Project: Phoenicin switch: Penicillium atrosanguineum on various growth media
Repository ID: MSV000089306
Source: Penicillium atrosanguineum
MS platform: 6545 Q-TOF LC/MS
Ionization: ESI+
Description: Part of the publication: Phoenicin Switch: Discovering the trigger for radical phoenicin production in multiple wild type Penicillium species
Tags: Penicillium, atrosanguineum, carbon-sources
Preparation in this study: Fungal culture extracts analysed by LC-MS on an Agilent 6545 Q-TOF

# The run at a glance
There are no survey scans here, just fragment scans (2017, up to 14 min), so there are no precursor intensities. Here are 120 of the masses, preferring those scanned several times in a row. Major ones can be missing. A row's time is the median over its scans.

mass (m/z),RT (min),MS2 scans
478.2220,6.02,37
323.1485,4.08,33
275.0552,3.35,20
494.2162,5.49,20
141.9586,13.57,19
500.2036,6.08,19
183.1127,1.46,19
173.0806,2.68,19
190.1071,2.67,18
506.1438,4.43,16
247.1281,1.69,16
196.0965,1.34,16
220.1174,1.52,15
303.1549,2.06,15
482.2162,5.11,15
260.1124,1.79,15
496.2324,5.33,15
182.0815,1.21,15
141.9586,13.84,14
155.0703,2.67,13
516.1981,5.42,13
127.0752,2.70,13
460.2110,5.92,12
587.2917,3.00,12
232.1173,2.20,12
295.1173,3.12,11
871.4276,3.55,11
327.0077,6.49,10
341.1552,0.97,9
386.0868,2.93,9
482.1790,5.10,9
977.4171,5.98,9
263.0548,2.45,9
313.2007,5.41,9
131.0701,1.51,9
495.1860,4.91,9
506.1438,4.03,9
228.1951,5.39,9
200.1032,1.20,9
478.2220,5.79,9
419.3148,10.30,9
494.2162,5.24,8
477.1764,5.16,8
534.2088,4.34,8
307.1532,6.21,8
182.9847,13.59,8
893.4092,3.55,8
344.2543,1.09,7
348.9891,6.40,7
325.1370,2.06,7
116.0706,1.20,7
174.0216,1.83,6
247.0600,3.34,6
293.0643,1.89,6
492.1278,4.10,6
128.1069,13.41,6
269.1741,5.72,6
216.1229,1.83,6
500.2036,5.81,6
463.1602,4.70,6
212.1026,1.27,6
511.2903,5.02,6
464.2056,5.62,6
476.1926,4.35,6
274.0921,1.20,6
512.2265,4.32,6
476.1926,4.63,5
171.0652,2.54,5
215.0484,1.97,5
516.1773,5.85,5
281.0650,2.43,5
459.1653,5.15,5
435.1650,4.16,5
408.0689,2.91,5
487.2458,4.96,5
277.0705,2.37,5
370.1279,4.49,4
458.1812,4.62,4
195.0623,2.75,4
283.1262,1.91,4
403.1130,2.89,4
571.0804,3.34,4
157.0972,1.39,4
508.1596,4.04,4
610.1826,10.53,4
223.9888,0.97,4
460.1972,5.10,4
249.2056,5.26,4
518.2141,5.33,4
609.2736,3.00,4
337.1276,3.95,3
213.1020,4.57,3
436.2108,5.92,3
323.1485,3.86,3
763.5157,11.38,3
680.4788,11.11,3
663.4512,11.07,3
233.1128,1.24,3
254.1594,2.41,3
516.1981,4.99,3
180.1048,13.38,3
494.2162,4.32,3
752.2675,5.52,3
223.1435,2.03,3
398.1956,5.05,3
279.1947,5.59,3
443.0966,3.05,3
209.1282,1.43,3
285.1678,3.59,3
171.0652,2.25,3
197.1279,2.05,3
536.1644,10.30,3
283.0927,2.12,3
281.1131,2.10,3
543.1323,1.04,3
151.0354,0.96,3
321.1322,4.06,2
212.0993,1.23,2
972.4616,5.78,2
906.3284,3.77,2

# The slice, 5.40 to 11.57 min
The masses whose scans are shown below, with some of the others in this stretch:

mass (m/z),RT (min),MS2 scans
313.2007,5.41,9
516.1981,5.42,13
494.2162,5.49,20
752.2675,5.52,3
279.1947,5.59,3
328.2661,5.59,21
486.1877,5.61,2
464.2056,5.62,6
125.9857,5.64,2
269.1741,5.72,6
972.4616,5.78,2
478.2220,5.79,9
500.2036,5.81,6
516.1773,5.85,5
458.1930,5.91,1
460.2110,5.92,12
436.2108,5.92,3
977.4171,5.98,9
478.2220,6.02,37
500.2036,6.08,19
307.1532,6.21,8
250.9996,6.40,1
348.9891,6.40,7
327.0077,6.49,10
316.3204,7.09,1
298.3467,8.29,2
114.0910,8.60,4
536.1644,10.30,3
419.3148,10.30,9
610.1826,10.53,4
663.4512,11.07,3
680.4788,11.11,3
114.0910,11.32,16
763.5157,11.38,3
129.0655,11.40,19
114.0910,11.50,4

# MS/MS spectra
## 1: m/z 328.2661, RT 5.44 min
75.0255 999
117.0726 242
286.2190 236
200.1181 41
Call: Precursor loses C3H6 to 286.2190. Formula candidates: C19H38NOS+ 0.34.

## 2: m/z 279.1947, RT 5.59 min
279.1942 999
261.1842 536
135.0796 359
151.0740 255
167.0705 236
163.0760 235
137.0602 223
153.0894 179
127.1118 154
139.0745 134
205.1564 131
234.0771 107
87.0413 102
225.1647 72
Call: Composition C17H27O3+; not identified further.
Assigned peaks:
  127.1118 C8H15O+ (C9H12O2 lost)
  135.0796 C9H11O+ (C8H16O2 lost)
  137.0602 C8H9O2+ (C9H18O lost)
  139.0745 C8H11O2+ (C9H16O lost)
  151.0740 C9H11O2+ (C8H16O lost)
  163.0760 C10H11O2+ (C7H16O lost)
  167.0705 C9H11O3+ (C8H16 lost)
  225.1647 C17H21+ (3 H2O lost)
  261.1842 C17H25O2+ (H2O lost)
  279.1942 precursor

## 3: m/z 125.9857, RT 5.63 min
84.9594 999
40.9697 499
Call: Likely inorganic or metal-containing ion.

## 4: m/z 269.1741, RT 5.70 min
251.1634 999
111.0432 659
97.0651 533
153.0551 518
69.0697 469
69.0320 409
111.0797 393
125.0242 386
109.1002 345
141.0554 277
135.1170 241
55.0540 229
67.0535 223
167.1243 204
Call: Composition C15H25O4+; not identified further.
Assigned peaks:
  55.0540 C4H7+
  67.0535 C5H7+
  69.0697 C5H9+
  97.0651 C6H9O+ (C9H16O3 lost)
  109.1002 C8H13+ (C7H12O4 lost)
  111.0432 C6H7O2+ (C9H18O2 lost)
  111.0797 C7H11O+ (C8H14O3 lost)
  125.0242 C6H5O3+ (C9H20O lost)
  135.1170 C10H15+ (C5H10O4 lost)
  141.0554 C7H9O3+ (C8H16O lost)
  153.0551 C8H9O3+ (C7H16O lost)
  251.1634 C15H23O3+ (H2O lost)

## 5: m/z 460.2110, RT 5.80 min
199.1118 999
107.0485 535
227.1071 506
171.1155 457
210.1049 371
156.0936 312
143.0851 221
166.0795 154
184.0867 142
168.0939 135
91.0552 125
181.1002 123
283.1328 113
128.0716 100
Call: Composition C28H30NO5+; not identified further. A better scan would help confirm this.
Assigned peaks:
  107.0485 C7H7O+
  143.0851 C11H11+
  156.0936 C12H12+•
  168.0939 C13H12+•
  171.1155 C13H15+
  181.1002 C14H13+
  184.0867 C13H12O+•
  199.1118 C14H15O+
  210.1049 C15H14O+•
  227.1071 C15H15O2+
  283.1328 C18H19O3+ (C10H11NO2 lost)

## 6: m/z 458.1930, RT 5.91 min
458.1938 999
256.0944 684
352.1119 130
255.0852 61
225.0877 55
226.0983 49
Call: Composition C26H29NNaO5+; not identified further. Another ion of the same compound would help confirm this.
Assigned peaks:
  225.0877 C13H14NaO2+
  256.0944 C13H15NNaO3+
  458.1938 precursor

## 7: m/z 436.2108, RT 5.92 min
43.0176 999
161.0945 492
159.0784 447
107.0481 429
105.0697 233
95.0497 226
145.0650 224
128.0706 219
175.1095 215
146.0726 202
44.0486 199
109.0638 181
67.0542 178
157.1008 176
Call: Composition C26H30NO5+; not identified further. A better scan would help confirm this.
Assigned peaks:
  43.0176 C2H3O+
  44.0486 C2H6N+
  67.0542 C5H7+
  95.0497 C6H7O+
  105.0697 C8H9+
  107.0481 C7H7O+
  109.0638 C7H9O+
  128.0706 C6H10NO2+
  145.0650 C10H9O+
  146.0726 C10H10O+•
  157.1008 C12H13+

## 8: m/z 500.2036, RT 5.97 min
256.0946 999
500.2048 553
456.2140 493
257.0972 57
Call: Tentative composition C28H31NNaO6+. Another ion of the same compound would help confirm this.
Assigned peaks:
  256.0946 C13H15NNaO3+
  456.2140 C27H31NNaO4+ (CO2 lost)
  500.2048 precursor

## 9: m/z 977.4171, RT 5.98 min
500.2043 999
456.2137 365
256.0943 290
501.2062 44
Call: Tentative composition C56H62N2NaO12+.
Assigned peaks:
  256.0943 C13H15NNaO3+

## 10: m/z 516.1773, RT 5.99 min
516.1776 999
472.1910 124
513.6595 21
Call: Tentative composition C28H31KNO6+. Another ion of the same compound would help confirm this.

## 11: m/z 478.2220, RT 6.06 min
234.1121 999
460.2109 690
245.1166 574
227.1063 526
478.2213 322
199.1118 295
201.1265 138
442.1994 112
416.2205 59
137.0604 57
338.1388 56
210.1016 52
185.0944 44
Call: C28H32NO6+; most likely C28H31NO6 as [M+H]+. No structure assigned.
Assigned peaks:
  137.0604 C8H9O2+
  199.1118 C14H15O+
  201.1265 C14H17O+
  227.1063 C15H15O2+
  234.1121 C13H16NO3+
  245.1166 C15H17O3+
  338.1388 C20H20NO4+ (C8H12O2 lost)
  416.2205 C27H30NO3+ (CH2O3 lost)
  442.1994 C28H28NO4+ (2 H2O lost)
  460.2109 C28H30NO5+ (H2O lost)
  478.2213 precursor

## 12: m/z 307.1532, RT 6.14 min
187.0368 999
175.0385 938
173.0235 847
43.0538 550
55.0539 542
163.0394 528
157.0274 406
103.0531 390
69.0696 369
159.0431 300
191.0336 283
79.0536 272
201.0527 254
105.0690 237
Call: C17H23O5+; most likely C17H22O5 as [M+H]+. No structure assigned.
Possible structures for C17H22O5 [M+H]+ (probability):
  CCCCCCCC1CC2=CC(=O)C(C(=O)O)=C(O)C2=CO1: 15%
  not listed: 85%
Assigned peaks:
  43.0538 C3H7+
  55.0539 C4H7+
  69.0696 C5H9+
  79.0536 C6H7+
  103.0531 C8H7+
  105.0690 C8H9+
  159.0431 C10H7O2+ (C7H16O3 lost)
  163.0394 C9H7O3+ (C8H16O2 lost)
  175.0385 C10H7O3+ (C7H16O2 lost)
  191.0336 C10H7O4+ (C7H16O lost)

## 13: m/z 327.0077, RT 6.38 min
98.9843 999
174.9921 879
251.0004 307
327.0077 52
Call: Tentative composition C9H19Cl3O4P+.

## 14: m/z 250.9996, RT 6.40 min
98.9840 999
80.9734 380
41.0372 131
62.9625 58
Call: C6H14Cl2O4P+; most likely C6H13Cl2O4P as [M+H]+. No structure assigned.
Possible structures for C6H13Cl2O4P [M+H]+ (probability):
  Bis-(1-chloro-2-propyl) phosphate, CC(CCl)OP(=O)(O)OC(C)CCl: 13%
  bis(2-chloroethyl) ethyl phosphate, CCOP(=O)(OCCCl)OCCCl: 6%
  not listed: 81%

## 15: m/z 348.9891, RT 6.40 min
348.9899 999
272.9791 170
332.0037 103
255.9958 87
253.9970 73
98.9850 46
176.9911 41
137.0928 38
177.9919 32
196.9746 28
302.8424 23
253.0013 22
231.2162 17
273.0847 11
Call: Tentative composition C9H18Cl3NaO4P+. A better scan would help confirm this.

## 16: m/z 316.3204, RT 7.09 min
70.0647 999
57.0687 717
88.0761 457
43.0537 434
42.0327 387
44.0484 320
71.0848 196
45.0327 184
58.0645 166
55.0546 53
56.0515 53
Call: C19H42NO2+; most likely C19H41NO2 as [M+H]+. No structure assigned. Class: Organonitrogen compounds.
Possible structures for C19H41NO2 [M+H]+ (probability):
  2-[2-hydroxyethyl(pentadecyl)amino]ethanol, CCCCCCCCCCCCCCCN(CCO)CCO: 44%
  2-[2-hydroxyethyl(13-methyltetradecyl)amino]ethanol, CC(C)CCCCCCCCCCCCN(CCO)CCO: 4%
  not listed: 52%
Assigned peaks:
  42.0327 C2H4N+
  43.0537 C3H7+
  44.0484 C2H6N+
  45.0327 C2H5O+
  55.0546 C4H7+
  57.0687 C4H9+
  58.0645 C3H8N+
  70.0647 C4H8N+
  71.0848 C5H11+
  88.0761 C4H10NO+

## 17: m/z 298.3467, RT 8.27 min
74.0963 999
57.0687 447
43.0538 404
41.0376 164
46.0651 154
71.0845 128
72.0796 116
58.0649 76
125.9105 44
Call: Level 3: related to the [M]+ ion of cetrimonium, CCCCCCCCCCCCCCCC[N+](C)(C)C, with +CH2 (+14.0157 Da). That gives C20H44N+. Suggests one more CH2 (methylated form or homolog). The link is tentative.
Assigned peaks:
  41.0376 C3H5+
  43.0538 C3H7+
  57.0687 C4H9+
  58.0649 C3H8N+
  71.0845 C5H11+
  72.0796 C4H10N+
  74.0963 C4H12N+

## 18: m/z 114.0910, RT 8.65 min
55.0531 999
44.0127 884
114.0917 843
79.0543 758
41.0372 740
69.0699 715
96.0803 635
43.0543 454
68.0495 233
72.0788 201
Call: [M+H]+ of C6H11NO: Caprolactam, OC1=NCCCCC1. Class: Lactams.
Possible structures for C6H11NO [M+H]+ (probability):
  Caprolactam, OC1=NCCCCC1: 93%
  Cyclohexanone oxime, ON=C1CCCCC1: 3%
  not listed: 4%
Assigned peaks:
  43.0543 C3H7+ (C3H5NO lost)
  44.0127 CH2NO+ (C5H10 lost)
  55.0531 C4H7+ (C2H5NO lost)
  68.0495 C4H6N+ (C2H6O lost)
  69.0699 C5H9+ (CH3NO lost)
  79.0543 C6H7+ (H2O + NH3 lost)
  96.0803 C6H10N+ (H2O lost)
  114.0917 precursor

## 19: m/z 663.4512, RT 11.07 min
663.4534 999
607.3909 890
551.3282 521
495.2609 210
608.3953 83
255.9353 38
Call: [M+H]+ of C42H63O4P. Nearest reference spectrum Tris(2,4-di-tert-butylphenyl)phosphate, CC(C)(C)c1ccc(OP(=O)(Oc2ccc(C(C)(C)C)cc2C(C)(C)C)Oc2ccc(C(C)(C)C)cc2C(C)(C)C)c(C(C)(C)C)c1; the fit is partial, so an isomer is as likely. (Organic acids and derivatives > Organic phosphoric acids and derivatives).
Assigned peaks:
  551.3282 C34H48O4P+ (C8H16 lost)
  607.3909 C38H56O4P+ (C4H8 lost)
  663.4534 precursor

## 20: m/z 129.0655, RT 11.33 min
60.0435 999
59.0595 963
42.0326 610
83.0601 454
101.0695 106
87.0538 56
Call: Composition C5H9N2O2+; not identified further.
Assigned peaks:
  59.0595 C2H7N2+ (C3H2O2 lost)
  60.0435 C2H6NO+ (C3H3NO lost)
  83.0601 C4H7N2+ (CH2O2 lost)

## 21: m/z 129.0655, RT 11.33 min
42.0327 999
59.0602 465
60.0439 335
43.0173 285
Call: Composition C5H9N2O2+; not identified further.
Assigned peaks:
  42.0327 C2H4N+ (C3H5NO2 lost)
  43.0173 C2H3O+ (C3H6N2O lost)
  59.0602 C2H7N2+ (C3H2O2 lost)
  60.0439 C2H6NO+ (C3H3NO lost)

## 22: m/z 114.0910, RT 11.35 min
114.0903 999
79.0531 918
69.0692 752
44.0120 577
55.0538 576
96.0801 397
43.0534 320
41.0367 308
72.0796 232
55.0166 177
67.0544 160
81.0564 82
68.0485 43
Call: [M+H]+ of C6H11NO: Caprolactam, OC1=NCCCCC1. Class: Lactams.
Possible structures for C6H11NO [M+H]+ (probability):
  Caprolactam, OC1=NCCCCC1: 94%
  Cyclohexanone oxime, ON=C1CCCCC1: 3%
  not listed: 3%
Assigned peaks:
  43.0534 C3H7+ (C3H5NO lost)
  44.0120 CH2NO+ (C5H10 lost)
  55.0538 C4H7+ (C2H5NO lost)
  67.0544 C5H7+ (CH5NO lost)
  68.0485 C4H6N+ (C2H6O lost)
  69.0692 C5H9+ (CH3NO lost)
  72.0796 C4H10N+ (C2H2O lost)
  79.0531 C6H7+ (H2O + NH3 lost)
  96.0801 C6H10N+ (H2O lost)
  114.0903 precursor

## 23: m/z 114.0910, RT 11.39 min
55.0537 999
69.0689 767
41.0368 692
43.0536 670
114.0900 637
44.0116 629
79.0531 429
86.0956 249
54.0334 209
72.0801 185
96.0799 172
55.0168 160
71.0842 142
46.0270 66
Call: [M+H]+, C6H11NO, O=C1CCCCCN1, Caprolactam [level 2] Could also be Cyclohexanone oxime (ON=C1CCCCC1). Class: Organoheterocyclic compounds > Lactams.
Assigned peaks:
  43.0536 C3H7+ (C3H5NO lost)
  54.0334 C3H4N+ (C3H8O lost)
  55.0168 C3H3O+ (C3H9N lost)
  55.0537 C4H7+ (C2H5NO lost)
  69.0689 C5H9+ (CH3NO lost)
  72.0801 C4H10N+ (C2H2O lost)
  79.0531 C6H7+ (H2O + NH3 lost)
  86.0956 C5H12N+ (CO lost)
  96.0799 C6H10N+ (H2O lost)
  114.0900 precursor

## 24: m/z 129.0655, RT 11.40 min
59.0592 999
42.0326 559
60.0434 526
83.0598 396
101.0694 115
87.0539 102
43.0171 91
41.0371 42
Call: Composition C5H9N2O2+; not identified further.
Assigned peaks:
  43.0171 C2H3O+ (C3H6N2O lost)
  59.0592 C2H7N2+ (C3H2O2 lost)
  60.0434 C2H6NO+ (C3H3NO lost)
  83.0598 C4H7N2+ (CH2O2 lost)

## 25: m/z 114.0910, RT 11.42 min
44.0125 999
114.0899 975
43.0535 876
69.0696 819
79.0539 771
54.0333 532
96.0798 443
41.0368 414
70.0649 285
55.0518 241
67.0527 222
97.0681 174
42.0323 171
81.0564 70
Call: [M+H]+ of C6H11NO: Caprolactam, OC1=NCCCCC1. Class: Lactams.
Possible structures for C6H11NO [M+H]+ (probability):
  Caprolactam, OC1=NCCCCC1: 92%
  Cyclohexanone oxime, ON=C1CCCCC1: 3%
  not listed: 5%
Assigned peaks:
  43.0535 C3H7+ (C3H5NO lost)
  44.0125 CH2NO+ (C5H10 lost)
  54.0333 C3H4N+ (C3H8O lost)
  69.0696 C5H9+ (CH3NO lost)
  70.0649 C4H8N+ (C2H4O lost)
  79.0539 C6H7+ (H2O + NH3 lost)
  96.0798 C6H10N+ (H2O lost)
  114.0899 precursor

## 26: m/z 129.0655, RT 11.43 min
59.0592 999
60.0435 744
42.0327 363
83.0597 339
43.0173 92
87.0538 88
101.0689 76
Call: Composition C5H9N2O2+; not identified further.
Assigned peaks:
  42.0327 C2H4N+ (C3H5NO2 lost)
  43.0173 C2H3O+ (C3H6N2O lost)
  59.0592 C2H7N2+ (C3H2O2 lost)
  60.0435 C2H6NO+ (C3H3NO lost)
  83.0597 C4H7N2+ (CH2O2 lost)

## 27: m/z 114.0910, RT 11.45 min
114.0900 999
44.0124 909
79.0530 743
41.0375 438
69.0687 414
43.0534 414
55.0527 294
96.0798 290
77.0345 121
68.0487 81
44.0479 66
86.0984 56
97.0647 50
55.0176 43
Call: Neutral formula C6H11NO ([M+H]+); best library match Caprolactam, SMILES O=C1CCCCCN1. The spectrum does not separate it from Cyclohexanone oxime (ON=C1CCCCC1).
Assigned peaks:
  41.0375 C3H5+ (C3H7NO lost)
  43.0534 C3H7+ (C3H5NO lost)
  44.0124 CH2NO+ (C5H10 lost)
  55.0176 C3H3O+ (C3H9N lost)
  68.0487 C4H6N+ (C2H6O lost)
  69.0687 C5H9+ (CH3NO lost)
  79.0530 C6H7+ (H2O + NH3 lost)
  96.0798 C6H10N+ (H2O lost)
  97.0647 C6H9O+ (NH3 lost)
  114.0900 precursor

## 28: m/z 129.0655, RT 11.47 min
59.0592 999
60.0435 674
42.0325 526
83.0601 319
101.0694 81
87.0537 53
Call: Composition C5H9N2O2+; not identified further.
Assigned peaks:
  59.0592 C2H7N2+ (C3H2O2 lost)
  60.0435 C2H6NO+ (C3H3NO lost)
  83.0601 C4H7N2+ (CH2O2 lost)

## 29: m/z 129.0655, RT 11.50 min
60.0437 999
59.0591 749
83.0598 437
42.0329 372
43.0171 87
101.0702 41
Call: Composition C5H9N2O2+; not identified further.
Assigned peaks:
  42.0329 C2H4N+ (C3H5NO2 lost)
  43.0171 C2H3O+ (C3H6N2O lost)
  60.0437 C2H6NO+ (C3H3NO lost)
  83.0598 C4H7N2+ (CH2O2 lost)
  101.0702 C4H9N2O+ (CO lost)

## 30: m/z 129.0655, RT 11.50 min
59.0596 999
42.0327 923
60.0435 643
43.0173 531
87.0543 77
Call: Composition C5H9N2O2+; not identified further.
Assigned peaks:
  42.0327 C2H4N+ (C3H5NO2 lost)
  43.0173 C2H3O+ (C3H6N2O lost)
  59.0596 C2H7N2+ (C3H2O2 lost)
  60.0435 C2H6NO+ (C3H3NO lost)
  87.0543 C3H7N2O+ (C2H2O lost)

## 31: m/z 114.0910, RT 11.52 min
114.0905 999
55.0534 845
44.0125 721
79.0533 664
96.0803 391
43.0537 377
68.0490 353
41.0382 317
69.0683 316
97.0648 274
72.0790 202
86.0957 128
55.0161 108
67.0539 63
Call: [M+H]+ of C6H11NO: Caprolactam, OC1=NCCCCC1. Class: Lactams.
Possible structures for C6H11NO [M+H]+ (probability):
  Caprolactam, OC1=NCCCCC1: 93%
  Cyclohexanone oxime, ON=C1CCCCC1: 3%
  not listed: 4%
Assigned peaks:
  41.0382 C3H5+ (C3H7NO lost)
  43.0537 C3H7+ (C3H5NO lost)
  44.0125 CH2NO+ (C5H10 lost)
  55.0534 C4H7+ (C2H5NO lost)
  67.0539 C5H7+ (CH5NO lost)
  68.0490 C4H6N+ (C2H6O lost)
  79.0533 C6H7+ (H2O + NH3 lost)
  86.0957 C5H12N+ (CO lost)
  96.0803 C6H10N+ (H2O lost)
  97.0648 C6H9O+ (NH3 lost)
  114.0905 precursor

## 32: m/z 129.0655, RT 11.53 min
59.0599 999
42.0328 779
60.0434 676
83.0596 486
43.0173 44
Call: Composition C5H9N2O2+; not identified further.
Assigned peaks:
  42.0328 C2H4N+ (C3H5NO2 lost)
  43.0173 C2H3O+ (C3H6N2O lost)
  59.0599 C2H7N2+ (C3H2O2 lost)
  60.0434 C2H6NO+ (C3H3NO lost)
  83.0596 C4H7N2+ (CH2O2 lost)

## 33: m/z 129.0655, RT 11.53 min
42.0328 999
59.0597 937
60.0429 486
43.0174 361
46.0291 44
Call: Composition C5H9N2O2+; not identified further.
Assigned peaks:
  42.0328 C2H4N+ (C3H5NO2 lost)
  43.0174 C2H3O+ (C3H6N2O lost)
  46.0291 CH4NO+ (C4H5NO lost)
  59.0597 C2H7N2+ (C3H2O2 lost)

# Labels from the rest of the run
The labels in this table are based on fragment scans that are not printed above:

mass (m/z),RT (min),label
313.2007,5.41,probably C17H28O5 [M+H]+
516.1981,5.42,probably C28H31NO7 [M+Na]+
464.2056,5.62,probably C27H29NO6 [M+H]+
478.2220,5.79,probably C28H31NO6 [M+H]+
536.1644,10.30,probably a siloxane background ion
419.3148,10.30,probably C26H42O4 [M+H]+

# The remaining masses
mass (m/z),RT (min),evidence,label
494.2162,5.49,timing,probably [M+H]+ of the molecule that gives 516.1981 (C28H31NO7)
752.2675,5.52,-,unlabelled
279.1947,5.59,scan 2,C17H27O3+
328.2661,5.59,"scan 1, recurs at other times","unlabelled (perhaps background, or a peak's tail)"
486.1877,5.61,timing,probably [M+Na]+ of the molecule that gives 464.2056 (C27H29NO6)
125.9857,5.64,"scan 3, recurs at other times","probably an inorganic or metal-containing ion (perhaps background, or a peak's tail)"
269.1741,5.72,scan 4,C15H25O4+
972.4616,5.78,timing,probably [2M+NH4]+ of the molecule that gives 478.2220 (C28H31NO6)
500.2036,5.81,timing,probably [M+Na]+ of the molecule that gives 478.2220 (C28H31NO6)
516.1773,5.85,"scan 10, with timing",probably [M+K]+ of the molecule that gives 478.2220 (C28H31NO6)
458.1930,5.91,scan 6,probably C26H29NNaO5+
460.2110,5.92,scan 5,probably C28H30NO5+
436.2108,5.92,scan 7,probably C26H30NO5+
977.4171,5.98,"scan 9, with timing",probably [2M+Na]+ of the molecule that gives 478.2220 (C28H31NO6)
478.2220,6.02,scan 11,probably C28H31NO6 [M+H]+
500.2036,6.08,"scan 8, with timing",probably [M+Na]+ of the molecule that gives 478.2220 (C28H31NO6)
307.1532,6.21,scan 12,probably C17H22O5 [M+H]+
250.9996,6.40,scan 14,probably C6H13Cl2O4P [M+H]+
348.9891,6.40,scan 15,tentatively C9H18Cl3NaO4P+
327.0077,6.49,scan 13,tentatively C9H19Cl3O4P+
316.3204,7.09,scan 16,probably C19H41NO2 [M+H]+
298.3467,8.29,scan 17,C20H44N+
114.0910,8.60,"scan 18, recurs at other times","Caprolactam, C6H11NO [M+H]+, usually a lab contaminant (perhaps background, or a peak's tail)"
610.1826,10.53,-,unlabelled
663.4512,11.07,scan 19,"tentatively Tris(2,4-di-tert-butylphenyl)phosphate or an isomer, C42H63O4P [M+H]+, usually a lab contaminant"
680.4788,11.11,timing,"probably [M+NH4]+ of the molecule that gives 663.4512 (tentatively Tris(2,4-di-tert-butylphenyl)phosphate or an isomer), usually a lab contaminant"
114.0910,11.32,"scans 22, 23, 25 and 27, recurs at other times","Caprolactam, C6H11NO [M+H]+, usually a lab contaminant (perhaps background, or a peak's tail)"
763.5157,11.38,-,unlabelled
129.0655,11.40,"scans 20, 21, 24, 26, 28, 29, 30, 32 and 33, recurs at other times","C5H9N2O2+ (perhaps background, or a peak's tail)"
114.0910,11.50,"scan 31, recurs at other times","Caprolactam, C6H11NO [M+H]+, usually a lab contaminant (perhaps background, or a peak's tail)"

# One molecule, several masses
- At 5.42 min, 2 masses probably come from one molecule, C28H31NO7: 516.1981 [M+Na]+ and 494.2162 [M+H]+.
- At 5.62 min, 2 masses probably come from one molecule, C27H29NO6: 464.2056 [M+H]+ and 486.1877 [M+Na]+.
- At 5.79 min, 4 masses probably come from one molecule, C28H31NO6: 478.2220 [M+H]+, 500.2036 [M+Na]+, 516.1773 [M+K]+ and 972.4616 [2M+NH4]+.
- At 6.02 min, 3 masses probably come from one molecule, C28H31NO6: 478.2220 [M+H]+, 500.2036 [M+Na]+ and 977.4171 [2M+Na]+.
- At 11.07 min, 2 masses probably come from one molecule, tentatively Tris(2,4-di-tert-butylphenyl)phosphate or an isomer (C42H63O4P), usually a lab contaminant: 663.4512 [M+H]+ and 680.4788 [M+NH4]+.